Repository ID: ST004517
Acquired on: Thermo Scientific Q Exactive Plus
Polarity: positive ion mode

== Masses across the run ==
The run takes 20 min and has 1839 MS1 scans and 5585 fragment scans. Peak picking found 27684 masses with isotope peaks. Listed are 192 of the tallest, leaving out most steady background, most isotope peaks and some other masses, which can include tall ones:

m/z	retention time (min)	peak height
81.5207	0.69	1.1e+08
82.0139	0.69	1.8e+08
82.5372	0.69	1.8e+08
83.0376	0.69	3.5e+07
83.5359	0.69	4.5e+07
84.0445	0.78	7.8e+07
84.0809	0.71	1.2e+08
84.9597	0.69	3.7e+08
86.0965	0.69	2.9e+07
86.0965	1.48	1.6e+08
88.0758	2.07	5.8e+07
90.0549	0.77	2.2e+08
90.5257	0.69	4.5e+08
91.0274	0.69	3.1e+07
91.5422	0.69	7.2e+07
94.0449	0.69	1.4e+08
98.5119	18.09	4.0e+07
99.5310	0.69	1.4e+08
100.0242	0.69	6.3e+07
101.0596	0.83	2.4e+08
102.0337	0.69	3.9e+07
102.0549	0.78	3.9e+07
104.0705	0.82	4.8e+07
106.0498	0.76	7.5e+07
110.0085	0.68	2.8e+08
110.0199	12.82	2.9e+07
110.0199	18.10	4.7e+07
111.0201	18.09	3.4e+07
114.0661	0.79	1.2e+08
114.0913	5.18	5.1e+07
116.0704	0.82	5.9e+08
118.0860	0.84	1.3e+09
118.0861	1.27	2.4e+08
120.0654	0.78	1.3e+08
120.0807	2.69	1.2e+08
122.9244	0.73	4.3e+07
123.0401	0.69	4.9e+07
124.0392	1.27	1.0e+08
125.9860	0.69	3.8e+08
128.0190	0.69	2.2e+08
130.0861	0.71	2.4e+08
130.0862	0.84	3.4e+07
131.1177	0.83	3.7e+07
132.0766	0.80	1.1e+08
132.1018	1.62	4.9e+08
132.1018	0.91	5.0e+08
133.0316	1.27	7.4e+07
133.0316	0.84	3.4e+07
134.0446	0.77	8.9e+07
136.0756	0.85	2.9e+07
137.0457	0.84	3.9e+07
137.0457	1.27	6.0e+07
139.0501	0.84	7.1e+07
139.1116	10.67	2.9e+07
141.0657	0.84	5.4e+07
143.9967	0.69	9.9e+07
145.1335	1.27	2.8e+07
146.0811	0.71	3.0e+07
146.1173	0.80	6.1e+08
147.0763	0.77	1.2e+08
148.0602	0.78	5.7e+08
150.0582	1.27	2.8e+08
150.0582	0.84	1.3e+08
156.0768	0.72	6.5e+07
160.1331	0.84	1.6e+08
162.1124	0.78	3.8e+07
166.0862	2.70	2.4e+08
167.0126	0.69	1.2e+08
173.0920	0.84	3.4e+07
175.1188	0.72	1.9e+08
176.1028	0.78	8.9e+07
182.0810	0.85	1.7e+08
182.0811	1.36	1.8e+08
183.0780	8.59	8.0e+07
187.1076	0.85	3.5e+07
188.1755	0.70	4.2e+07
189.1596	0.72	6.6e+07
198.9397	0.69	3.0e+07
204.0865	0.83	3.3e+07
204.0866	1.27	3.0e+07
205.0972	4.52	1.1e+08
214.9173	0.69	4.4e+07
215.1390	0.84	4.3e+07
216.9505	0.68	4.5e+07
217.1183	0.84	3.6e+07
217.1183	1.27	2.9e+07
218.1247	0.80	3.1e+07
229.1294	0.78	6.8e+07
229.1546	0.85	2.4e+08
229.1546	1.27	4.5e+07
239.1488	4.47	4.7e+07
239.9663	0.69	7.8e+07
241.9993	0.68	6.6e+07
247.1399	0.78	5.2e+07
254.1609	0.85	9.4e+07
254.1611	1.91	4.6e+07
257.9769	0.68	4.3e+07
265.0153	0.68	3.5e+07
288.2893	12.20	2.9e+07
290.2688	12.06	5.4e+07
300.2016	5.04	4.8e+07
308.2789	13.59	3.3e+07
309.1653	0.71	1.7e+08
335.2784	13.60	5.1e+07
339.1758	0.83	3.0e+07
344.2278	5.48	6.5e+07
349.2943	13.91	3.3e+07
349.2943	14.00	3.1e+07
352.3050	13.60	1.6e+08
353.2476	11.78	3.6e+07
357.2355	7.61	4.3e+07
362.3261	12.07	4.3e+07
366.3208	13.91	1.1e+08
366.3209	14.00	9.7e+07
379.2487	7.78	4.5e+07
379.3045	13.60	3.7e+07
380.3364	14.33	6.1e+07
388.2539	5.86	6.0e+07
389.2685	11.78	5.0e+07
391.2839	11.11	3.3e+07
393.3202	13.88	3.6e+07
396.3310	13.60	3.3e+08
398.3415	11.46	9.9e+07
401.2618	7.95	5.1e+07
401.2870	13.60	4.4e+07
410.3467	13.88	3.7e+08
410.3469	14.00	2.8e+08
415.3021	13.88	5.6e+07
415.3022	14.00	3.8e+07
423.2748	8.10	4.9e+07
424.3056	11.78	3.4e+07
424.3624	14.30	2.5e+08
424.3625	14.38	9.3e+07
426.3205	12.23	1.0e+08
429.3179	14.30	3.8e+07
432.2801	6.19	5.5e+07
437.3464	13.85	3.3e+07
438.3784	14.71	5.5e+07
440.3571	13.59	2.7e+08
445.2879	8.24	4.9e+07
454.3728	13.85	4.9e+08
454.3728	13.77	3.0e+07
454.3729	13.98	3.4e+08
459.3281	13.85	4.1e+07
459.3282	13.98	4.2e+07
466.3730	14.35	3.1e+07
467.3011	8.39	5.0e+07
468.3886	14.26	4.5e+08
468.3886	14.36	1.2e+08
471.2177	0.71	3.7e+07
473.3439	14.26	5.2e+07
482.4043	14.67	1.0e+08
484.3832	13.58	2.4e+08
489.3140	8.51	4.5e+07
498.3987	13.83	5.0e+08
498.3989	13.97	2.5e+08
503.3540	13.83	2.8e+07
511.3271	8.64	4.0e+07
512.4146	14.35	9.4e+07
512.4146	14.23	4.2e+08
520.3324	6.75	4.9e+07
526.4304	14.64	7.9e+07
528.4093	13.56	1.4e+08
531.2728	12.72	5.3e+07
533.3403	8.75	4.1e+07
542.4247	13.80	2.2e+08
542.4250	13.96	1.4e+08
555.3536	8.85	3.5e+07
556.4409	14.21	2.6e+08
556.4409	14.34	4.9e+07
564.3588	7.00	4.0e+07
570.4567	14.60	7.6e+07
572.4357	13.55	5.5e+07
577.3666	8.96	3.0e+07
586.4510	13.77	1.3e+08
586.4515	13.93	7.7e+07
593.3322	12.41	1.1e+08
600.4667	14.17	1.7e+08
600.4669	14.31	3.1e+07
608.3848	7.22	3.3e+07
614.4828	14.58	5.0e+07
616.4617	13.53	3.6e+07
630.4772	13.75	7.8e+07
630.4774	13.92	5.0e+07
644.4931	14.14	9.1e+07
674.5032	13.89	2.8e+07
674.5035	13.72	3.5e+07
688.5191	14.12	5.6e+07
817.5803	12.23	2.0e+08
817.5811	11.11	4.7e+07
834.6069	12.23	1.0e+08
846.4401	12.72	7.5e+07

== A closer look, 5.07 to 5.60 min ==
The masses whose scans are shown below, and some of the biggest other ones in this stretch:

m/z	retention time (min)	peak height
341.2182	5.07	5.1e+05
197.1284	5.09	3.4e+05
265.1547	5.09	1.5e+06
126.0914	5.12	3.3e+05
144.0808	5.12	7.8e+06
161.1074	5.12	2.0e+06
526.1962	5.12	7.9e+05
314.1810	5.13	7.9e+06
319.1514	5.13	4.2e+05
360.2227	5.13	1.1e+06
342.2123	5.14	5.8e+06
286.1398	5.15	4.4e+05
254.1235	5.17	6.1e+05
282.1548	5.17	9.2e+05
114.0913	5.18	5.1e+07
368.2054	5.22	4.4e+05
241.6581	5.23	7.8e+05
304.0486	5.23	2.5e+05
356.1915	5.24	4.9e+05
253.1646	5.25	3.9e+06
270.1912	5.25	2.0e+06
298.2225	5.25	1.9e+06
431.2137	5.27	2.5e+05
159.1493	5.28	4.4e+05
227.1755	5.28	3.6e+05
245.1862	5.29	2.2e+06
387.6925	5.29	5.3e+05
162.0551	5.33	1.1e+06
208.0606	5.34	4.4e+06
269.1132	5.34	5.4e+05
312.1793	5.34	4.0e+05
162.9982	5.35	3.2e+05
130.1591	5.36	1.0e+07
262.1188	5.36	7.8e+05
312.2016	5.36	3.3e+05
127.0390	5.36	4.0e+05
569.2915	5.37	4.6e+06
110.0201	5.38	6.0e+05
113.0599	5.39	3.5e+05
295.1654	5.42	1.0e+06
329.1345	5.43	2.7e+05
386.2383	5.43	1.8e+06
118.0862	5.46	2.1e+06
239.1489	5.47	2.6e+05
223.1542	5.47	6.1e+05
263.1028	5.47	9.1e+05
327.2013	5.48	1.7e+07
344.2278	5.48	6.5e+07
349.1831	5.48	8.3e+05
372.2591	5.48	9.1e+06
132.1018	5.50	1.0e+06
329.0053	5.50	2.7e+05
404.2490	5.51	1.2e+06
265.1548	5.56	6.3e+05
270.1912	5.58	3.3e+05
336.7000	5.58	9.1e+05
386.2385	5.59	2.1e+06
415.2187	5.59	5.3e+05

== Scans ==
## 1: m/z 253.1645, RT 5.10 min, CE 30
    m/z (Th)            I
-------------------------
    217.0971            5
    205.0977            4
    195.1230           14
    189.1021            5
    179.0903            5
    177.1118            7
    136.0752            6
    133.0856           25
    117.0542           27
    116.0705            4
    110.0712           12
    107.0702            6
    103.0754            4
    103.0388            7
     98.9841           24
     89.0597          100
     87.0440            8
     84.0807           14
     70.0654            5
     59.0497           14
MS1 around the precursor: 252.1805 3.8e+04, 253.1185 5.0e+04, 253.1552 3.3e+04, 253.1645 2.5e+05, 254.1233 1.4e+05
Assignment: Low-mass fragments fit 110.0712 C5H8N3+, 107.0702 C4H11O3+, 89.0597 C4H9O2+, 84.0807 C5H10N+, 59.0497 C3H7O+. Commonly read as 89.0597 (polyethylene glycol unit), though other structures fit.

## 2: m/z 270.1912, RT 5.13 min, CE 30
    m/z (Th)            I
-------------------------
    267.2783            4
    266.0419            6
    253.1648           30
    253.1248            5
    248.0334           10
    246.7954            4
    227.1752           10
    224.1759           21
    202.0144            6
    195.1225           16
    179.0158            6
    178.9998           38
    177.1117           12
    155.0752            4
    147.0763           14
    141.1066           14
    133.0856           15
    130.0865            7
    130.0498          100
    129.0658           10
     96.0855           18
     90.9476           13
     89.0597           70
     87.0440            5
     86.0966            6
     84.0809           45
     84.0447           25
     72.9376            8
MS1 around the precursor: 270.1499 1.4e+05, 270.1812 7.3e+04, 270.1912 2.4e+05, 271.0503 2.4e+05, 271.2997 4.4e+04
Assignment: The ion is C11H28NO6+. Class: Organooxygen compounds.

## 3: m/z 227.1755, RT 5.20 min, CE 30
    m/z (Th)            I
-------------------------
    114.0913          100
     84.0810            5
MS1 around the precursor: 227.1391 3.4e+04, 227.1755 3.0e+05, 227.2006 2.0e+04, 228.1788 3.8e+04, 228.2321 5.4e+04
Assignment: The ion is C12H23N2O2+.

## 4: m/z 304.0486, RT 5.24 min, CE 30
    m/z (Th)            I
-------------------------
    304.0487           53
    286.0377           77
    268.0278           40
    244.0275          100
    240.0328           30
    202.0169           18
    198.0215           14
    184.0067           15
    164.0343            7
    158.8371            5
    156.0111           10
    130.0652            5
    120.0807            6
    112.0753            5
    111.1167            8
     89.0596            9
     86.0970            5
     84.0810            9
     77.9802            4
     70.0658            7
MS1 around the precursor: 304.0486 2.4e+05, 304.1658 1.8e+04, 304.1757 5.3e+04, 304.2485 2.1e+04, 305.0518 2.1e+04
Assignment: C11H14NO7S+; most likely C11H13NO7S as [M+H]+. No structure assigned.

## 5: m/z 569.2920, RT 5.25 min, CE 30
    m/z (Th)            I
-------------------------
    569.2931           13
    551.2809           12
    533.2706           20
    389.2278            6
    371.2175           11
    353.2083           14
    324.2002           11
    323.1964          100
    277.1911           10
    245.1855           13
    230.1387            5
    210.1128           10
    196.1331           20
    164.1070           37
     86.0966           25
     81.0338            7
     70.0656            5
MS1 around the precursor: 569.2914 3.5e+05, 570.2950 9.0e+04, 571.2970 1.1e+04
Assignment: Mass differences fit H2O to 551.2809, 2 H2O to 533.2706, C12H20O10 to 245.1855. Low-mass fragments fit 164.1070 C10H14NO+, 86.0966 C5H12N+, 81.0338 C5H5O+. Commonly read as 86.0966 (leucine or isoleucine immonium), though other structures fit.

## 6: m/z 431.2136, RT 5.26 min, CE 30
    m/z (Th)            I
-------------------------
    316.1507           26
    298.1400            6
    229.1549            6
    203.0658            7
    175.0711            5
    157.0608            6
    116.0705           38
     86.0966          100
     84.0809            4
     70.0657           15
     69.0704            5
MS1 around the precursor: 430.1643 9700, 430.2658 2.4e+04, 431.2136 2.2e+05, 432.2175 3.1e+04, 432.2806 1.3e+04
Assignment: C18H31N4O8+; most likely C18H30N4O8 as [M+H]+. No structure assigned.
Structure candidates for C18H30N4O8 [M+H]+, most likely first:
CC(C)CC(NC(=O)C(CC(=O)O)NC(=O)C(N)CO)C(=O)N1CCCC1C(=O)O (in silico) (5%)
CC(C)CC(NC(=O)C(CO)NC(=O)C(N)CC(=O)O)C(=O)N1CCCC1C(=O)O (in silico) (4%)
CCC(C)C(NC(=O)C(CO)NC(=O)C(N)CC(=O)O)C(=O)N1CCCC1C(=O)O (in silico) (4%)
CCC(C)C(NC(=O)C(CC(=O)O)NC(=O)C(N)CO)C(=O)N1CCCC1C(=O)O (in silico) (3%)
not listed (84%)

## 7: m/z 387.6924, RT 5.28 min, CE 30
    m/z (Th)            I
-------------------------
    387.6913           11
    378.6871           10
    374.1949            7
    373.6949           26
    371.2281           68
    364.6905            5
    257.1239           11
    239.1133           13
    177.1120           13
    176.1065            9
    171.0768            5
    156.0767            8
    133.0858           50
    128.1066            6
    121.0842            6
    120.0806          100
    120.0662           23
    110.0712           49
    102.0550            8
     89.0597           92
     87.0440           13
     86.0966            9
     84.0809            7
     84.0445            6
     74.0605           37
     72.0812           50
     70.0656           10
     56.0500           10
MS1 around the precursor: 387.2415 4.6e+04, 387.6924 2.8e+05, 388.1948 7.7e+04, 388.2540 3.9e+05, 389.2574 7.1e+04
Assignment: Low-mass fragments fit 120.0806 C8H10N+, 110.0712 C5H8N3+, 89.0597 C4H9O2+, 74.0605 C3H8NO+, 72.0812 C4H10N+. Commonly read as 120.0806 (phenylalanine immonium), 110.0712 (histidine immonium), 89.0597 (polyethylene glycol unit), though other structures fit. The spectrum may be mixed.

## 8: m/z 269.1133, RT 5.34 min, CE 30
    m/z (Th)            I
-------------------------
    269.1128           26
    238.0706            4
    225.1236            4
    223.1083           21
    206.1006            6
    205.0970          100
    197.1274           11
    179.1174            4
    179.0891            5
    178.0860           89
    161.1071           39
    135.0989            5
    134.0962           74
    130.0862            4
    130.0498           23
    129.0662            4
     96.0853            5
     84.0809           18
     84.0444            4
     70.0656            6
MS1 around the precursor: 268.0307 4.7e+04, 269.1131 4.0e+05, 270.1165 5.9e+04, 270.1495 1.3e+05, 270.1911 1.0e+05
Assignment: C12H17N2O5+; most likely C12H16N2O5 as [M+H]+. No structure assigned. Class: Carboxylic acids and derivatives.
Structure candidates for C12H16N2O5 [M+H]+, most likely first:
NC(CCCCn1c(C=O)ccc1C(=O)O)C(=O)O (in silico) (18%)
not listed (82%)

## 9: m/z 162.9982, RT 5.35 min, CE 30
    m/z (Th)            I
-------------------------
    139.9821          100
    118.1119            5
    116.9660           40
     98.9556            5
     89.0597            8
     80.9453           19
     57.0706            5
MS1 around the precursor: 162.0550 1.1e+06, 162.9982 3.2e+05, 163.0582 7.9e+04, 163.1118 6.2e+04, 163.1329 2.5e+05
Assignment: Reads as inorganic or metal-containing ion. The spectrum may be mixed.

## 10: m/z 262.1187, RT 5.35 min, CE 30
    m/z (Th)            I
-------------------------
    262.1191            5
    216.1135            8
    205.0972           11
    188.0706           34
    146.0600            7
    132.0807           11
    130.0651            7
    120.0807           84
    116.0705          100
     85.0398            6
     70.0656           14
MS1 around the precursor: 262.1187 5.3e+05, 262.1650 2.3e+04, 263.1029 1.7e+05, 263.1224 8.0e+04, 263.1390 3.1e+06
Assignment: [M+H]+ of C13H15N3O3; probably Glycyl-tryptophan, NCC(=O)NC(Cc1c[nH]c2ccccc12)C(=O)O or a near isomer.

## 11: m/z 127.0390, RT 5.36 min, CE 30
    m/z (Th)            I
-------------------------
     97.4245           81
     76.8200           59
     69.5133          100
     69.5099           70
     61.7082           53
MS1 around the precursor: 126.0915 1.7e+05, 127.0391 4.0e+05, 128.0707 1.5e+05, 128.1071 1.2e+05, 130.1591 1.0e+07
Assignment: Tentative composition C6H7O3+. This ion alone may not settle the call. Some main peaks are unassigned, so the spectrum may be mixed.

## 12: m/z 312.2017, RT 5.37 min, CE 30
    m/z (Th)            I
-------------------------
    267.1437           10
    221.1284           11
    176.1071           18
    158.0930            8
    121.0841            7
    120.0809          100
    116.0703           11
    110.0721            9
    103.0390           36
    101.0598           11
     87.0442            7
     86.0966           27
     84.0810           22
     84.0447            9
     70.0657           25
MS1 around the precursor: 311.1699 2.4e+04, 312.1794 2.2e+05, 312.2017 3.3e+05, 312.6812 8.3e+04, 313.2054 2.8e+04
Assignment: The ion is C13H30NO7+. This scan alone may not settle the call. The spectrum may be mixed.

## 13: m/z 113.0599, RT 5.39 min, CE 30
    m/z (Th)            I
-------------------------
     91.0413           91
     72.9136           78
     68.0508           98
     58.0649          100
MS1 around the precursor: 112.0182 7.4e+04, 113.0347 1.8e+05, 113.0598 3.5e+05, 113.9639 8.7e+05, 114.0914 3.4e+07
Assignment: Tentative composition C6H9O2+. Some main peaks are unassigned, so the spectrum may be mixed. The spectrum may be mixed.

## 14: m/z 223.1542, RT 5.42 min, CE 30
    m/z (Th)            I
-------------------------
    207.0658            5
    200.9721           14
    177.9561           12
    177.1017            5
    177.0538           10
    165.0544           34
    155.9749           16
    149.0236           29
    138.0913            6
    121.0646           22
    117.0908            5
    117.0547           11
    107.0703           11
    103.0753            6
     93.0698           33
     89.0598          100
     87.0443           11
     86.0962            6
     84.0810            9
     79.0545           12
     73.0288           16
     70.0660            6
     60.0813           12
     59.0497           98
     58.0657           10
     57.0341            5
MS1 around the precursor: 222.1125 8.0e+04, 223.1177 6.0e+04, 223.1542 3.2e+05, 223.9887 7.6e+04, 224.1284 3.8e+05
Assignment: C10H23O5+; most likely C10H22O5 as [M+H]+. No structure assigned. Class: Organooxygen compounds.
Structure candidates for C10H22O5 [M+H]+, most likely first:
CC(O)COC(C)COCCOCCO (in silico) (13%)
2-[2-[2-(2-hydroxyethoxy)ethoxy]propoxy]propan-1-ol, CC(CO)OCC(C)OCCOCCO (4%)
Tetraglyme, COCCOCCOCCOCCOC (4%)
not listed (79%)

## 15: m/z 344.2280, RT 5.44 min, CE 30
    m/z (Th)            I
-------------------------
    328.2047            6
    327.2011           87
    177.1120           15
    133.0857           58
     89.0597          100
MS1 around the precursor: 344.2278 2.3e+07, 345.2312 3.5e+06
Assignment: heptaethylene glycol, OCCOCCOCCOCCOCCOCCOCCO; C14H30O8, [M+NH4]+. No standard was run. Class: Organooxygen compounds.
Structure candidates for C14H30O8 [M+NH4]+, most likely first:
heptaethylene glycol, OCCOCCOCCOCCOCCOCCOCCO (96%)
not listed (4%)

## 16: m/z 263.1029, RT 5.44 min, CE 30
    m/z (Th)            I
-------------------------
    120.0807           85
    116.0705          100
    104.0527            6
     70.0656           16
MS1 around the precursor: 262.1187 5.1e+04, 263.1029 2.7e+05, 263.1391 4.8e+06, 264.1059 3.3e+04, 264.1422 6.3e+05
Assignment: Tentative composition C13H15N2O4+. The spectrum may be mixed.
Structure candidates for C13H14N2O4 [M+H]+, most likely first:
O=C(O)CC1NC(=O)C(Cc2ccccc2)NC1=O (7%)
6-amino-3-benzyl-1,4-oxazocane-2,5,8-trione, NC1CC(=O)OC(=O)C(Cc2ccccc2)NC1=O (4%)
not listed (89%)

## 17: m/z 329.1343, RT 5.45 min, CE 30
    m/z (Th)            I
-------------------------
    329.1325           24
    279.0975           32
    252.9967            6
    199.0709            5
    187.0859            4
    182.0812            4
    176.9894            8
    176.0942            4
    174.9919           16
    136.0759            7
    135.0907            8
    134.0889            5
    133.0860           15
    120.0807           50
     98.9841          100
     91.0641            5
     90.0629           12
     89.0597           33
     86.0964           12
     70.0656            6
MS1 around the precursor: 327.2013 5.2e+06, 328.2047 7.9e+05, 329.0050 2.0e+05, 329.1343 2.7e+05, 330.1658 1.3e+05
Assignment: C14H21N2O7+; most likely C14H20N2O7 as [M+H]+. No structure assigned. This scan alone may not settle the call. The spectrum may be mixed.
Structure candidates for C14H20N2O7 [M+H]+, most likely first:
CC=C(NC1=C(OC)C(=NCC(=O)O)CC(O)(CO)C1)C(=O)O (17%)
COC1=C(NC(C(=O)O)C(C)O)C=C(CO)CC1=NCC(=O)O (in silico) (6%)
not listed (77%)

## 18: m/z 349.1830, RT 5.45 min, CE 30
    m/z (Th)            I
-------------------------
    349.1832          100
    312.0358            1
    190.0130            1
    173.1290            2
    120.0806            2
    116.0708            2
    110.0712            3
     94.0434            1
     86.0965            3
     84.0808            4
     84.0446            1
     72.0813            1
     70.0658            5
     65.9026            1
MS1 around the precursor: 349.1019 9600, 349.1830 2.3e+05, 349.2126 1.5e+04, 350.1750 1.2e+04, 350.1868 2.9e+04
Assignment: Elutes with scan 15, and together they fit one molecule, C14H30O8, as [M+NH4]+ there and [M+Na]+ here. Going by this scan only: Low-mass fragments fit 120.0806 C8H10N+, 110.0712 C5H8N3+, 86.0965 C5H12N+, 84.0808 C5H10N+, 70.0658 C4H8N+. Commonly read as 120.0806 (phenylalanine immonium), 110.0712 (histidine immonium), 86.0965 (leucine or isoleucine immonium), though other structures fit.

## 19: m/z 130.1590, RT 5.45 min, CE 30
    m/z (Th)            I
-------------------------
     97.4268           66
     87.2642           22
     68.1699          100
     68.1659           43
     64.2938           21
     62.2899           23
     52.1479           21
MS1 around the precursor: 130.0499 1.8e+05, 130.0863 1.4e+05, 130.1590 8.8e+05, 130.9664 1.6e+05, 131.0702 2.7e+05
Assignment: Tentative composition C8H20N+. This scan alone may not settle the call. Some main peaks are unassigned, so the spectrum may be mixed.

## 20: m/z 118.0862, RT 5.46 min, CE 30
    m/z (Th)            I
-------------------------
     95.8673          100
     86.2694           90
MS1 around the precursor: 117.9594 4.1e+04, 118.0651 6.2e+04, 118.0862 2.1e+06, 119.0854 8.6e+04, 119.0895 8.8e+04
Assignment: Tentative composition C5H12NO2+. This scan alone may not settle the call. Some main peaks are unassigned, so the spectrum may be mixed.

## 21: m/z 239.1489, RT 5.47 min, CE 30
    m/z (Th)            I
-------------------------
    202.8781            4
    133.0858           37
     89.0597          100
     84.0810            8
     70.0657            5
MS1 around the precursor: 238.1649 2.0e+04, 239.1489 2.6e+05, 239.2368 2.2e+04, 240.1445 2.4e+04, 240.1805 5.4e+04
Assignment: [M+H]+ of C10H22O6, probably pentaethylene glycol, OCCOCCOCCOCCOCCO. Class: Organooxygen compounds.
Structure candidates for C10H22O6 [M+H]+, most likely first:
pentaethylene glycol, OCCOCCOCCOCCOCCO (88%)
not listed (12%)

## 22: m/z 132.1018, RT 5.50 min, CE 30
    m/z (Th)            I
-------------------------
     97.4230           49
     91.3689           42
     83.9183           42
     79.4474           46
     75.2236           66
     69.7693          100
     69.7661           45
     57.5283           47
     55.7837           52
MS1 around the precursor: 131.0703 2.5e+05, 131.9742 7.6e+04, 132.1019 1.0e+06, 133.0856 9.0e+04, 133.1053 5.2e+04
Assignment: The ion is C6H14NO2+. This scan alone may not settle the call. Some main peaks are unassigned, so the spectrum may be mixed.

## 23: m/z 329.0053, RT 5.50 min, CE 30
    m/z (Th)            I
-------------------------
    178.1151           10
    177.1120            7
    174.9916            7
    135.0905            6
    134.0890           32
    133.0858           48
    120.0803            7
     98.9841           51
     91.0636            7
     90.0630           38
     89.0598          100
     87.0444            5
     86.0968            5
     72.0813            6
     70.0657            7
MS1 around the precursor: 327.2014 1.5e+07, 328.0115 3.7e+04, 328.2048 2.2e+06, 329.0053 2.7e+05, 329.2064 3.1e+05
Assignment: Tentative composition C9H19Cl3O4P+. The selected precursor is its M+2 isotope peak. The spectrum may be mixed.

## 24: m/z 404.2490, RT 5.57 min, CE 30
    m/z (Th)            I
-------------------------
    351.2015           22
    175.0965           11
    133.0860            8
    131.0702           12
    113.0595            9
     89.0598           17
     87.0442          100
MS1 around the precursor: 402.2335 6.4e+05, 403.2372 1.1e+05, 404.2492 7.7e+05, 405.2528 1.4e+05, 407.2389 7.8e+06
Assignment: Tentative composition C16H38NO10+. This ion alone may not settle the call.

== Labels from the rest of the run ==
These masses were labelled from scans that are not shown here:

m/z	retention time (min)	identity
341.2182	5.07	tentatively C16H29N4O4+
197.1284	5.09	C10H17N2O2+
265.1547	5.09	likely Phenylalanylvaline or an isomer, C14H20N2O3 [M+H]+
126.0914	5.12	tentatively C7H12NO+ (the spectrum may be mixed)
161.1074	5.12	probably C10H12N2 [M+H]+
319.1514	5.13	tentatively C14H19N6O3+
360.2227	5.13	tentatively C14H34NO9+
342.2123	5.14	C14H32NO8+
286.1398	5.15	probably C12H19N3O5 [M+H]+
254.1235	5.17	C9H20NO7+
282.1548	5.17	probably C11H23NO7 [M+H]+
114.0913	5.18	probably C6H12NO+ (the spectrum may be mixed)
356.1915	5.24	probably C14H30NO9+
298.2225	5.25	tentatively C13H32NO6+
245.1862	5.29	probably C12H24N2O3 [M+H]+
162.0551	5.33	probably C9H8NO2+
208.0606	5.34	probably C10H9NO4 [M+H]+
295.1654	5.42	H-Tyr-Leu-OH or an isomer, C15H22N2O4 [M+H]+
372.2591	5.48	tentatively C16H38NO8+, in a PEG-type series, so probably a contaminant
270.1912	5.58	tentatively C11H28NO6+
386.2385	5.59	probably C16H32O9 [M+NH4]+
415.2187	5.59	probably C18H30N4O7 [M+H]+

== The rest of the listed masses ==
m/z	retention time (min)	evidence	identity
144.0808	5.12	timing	probably [M+H-NH3]+ of the molecule that gives 161.1074 (C10H12N2)
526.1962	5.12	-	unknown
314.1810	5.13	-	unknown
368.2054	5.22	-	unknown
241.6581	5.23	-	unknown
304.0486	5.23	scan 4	probably C11H13NO7S [M+H]+
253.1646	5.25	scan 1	unknown
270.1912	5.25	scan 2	C11H28NO6+
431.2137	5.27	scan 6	probably C18H30N4O8 [M+H]+
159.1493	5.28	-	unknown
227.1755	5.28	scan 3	C12H23N2O2+
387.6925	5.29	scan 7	unknown
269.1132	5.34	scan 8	probably C12H16N2O5 [M+H]+
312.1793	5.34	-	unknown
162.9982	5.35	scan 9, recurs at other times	probably an inorganic or metal-containing ion (perhaps background, or a peak's tail)
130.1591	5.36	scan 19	tentatively C8H20N+ (the spectrum may be mixed)
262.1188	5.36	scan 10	likely Glycyl-tryptophan or an isomer, C13H15N3O3 [M+H]+
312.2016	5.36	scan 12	probably C13H30NO7+ (the spectrum may be mixed)
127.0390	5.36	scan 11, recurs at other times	tentatively C6H7O3+ (the spectrum may be mixed) (perhaps background, or a peak's tail)
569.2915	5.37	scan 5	unknown
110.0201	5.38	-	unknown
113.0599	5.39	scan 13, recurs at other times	tentatively C6H9O2+ (the spectrum may be mixed) (perhaps background, or a peak's tail)
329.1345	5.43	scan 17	probably C14H20N2O7 [M+H]+ (the spectrum may be mixed)
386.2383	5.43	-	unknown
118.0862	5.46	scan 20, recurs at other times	tentatively C5H12NO2+ (the spectrum may be mixed) (perhaps background, or a peak's tail)
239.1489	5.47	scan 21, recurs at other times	likely pentaethylene glycol, C10H22O6 [M+H]+, usually a lab contaminant (perhaps background, or a peak's tail)
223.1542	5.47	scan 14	probably C10H22O5 [M+H]+
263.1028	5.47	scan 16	tentatively C13H15N2O4+ (the spectrum may be mixed)
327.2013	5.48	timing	probably [M+H]+ of the molecule that gives 344.2278 (heptaethylene glycol), usually a lab contaminant
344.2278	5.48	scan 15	heptaethylene glycol, C14H30O8 [M+NH4]+, usually a lab contaminant
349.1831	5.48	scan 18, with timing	probably [M+Na]+ of the molecule that gives 344.2278 (heptaethylene glycol), usually a lab contaminant
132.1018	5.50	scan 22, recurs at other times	probably C6H14NO2+ (the spectrum may be mixed) (perhaps background, or a peak's tail)
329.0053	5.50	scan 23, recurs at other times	perhaps an isotope peak of C9H19Cl3O4P+ (perhaps background, or a peak's tail)
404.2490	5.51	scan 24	tentatively C16H38NO10+
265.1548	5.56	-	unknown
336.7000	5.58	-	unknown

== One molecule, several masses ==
- At 5.12 min, 2 masses probably come from one molecule, C10H12N2: 161.1074 [M+H]+ and 144.0808 [M+H-NH3]+.
- At 5.48 min, 3 masses probably come from one molecule, heptaethylene glycol (C14H30O8), usually a lab contaminant: 344.2278 [M+NH4]+, 327.2013 [M+H]+ and 349.1831 [M+Na]+.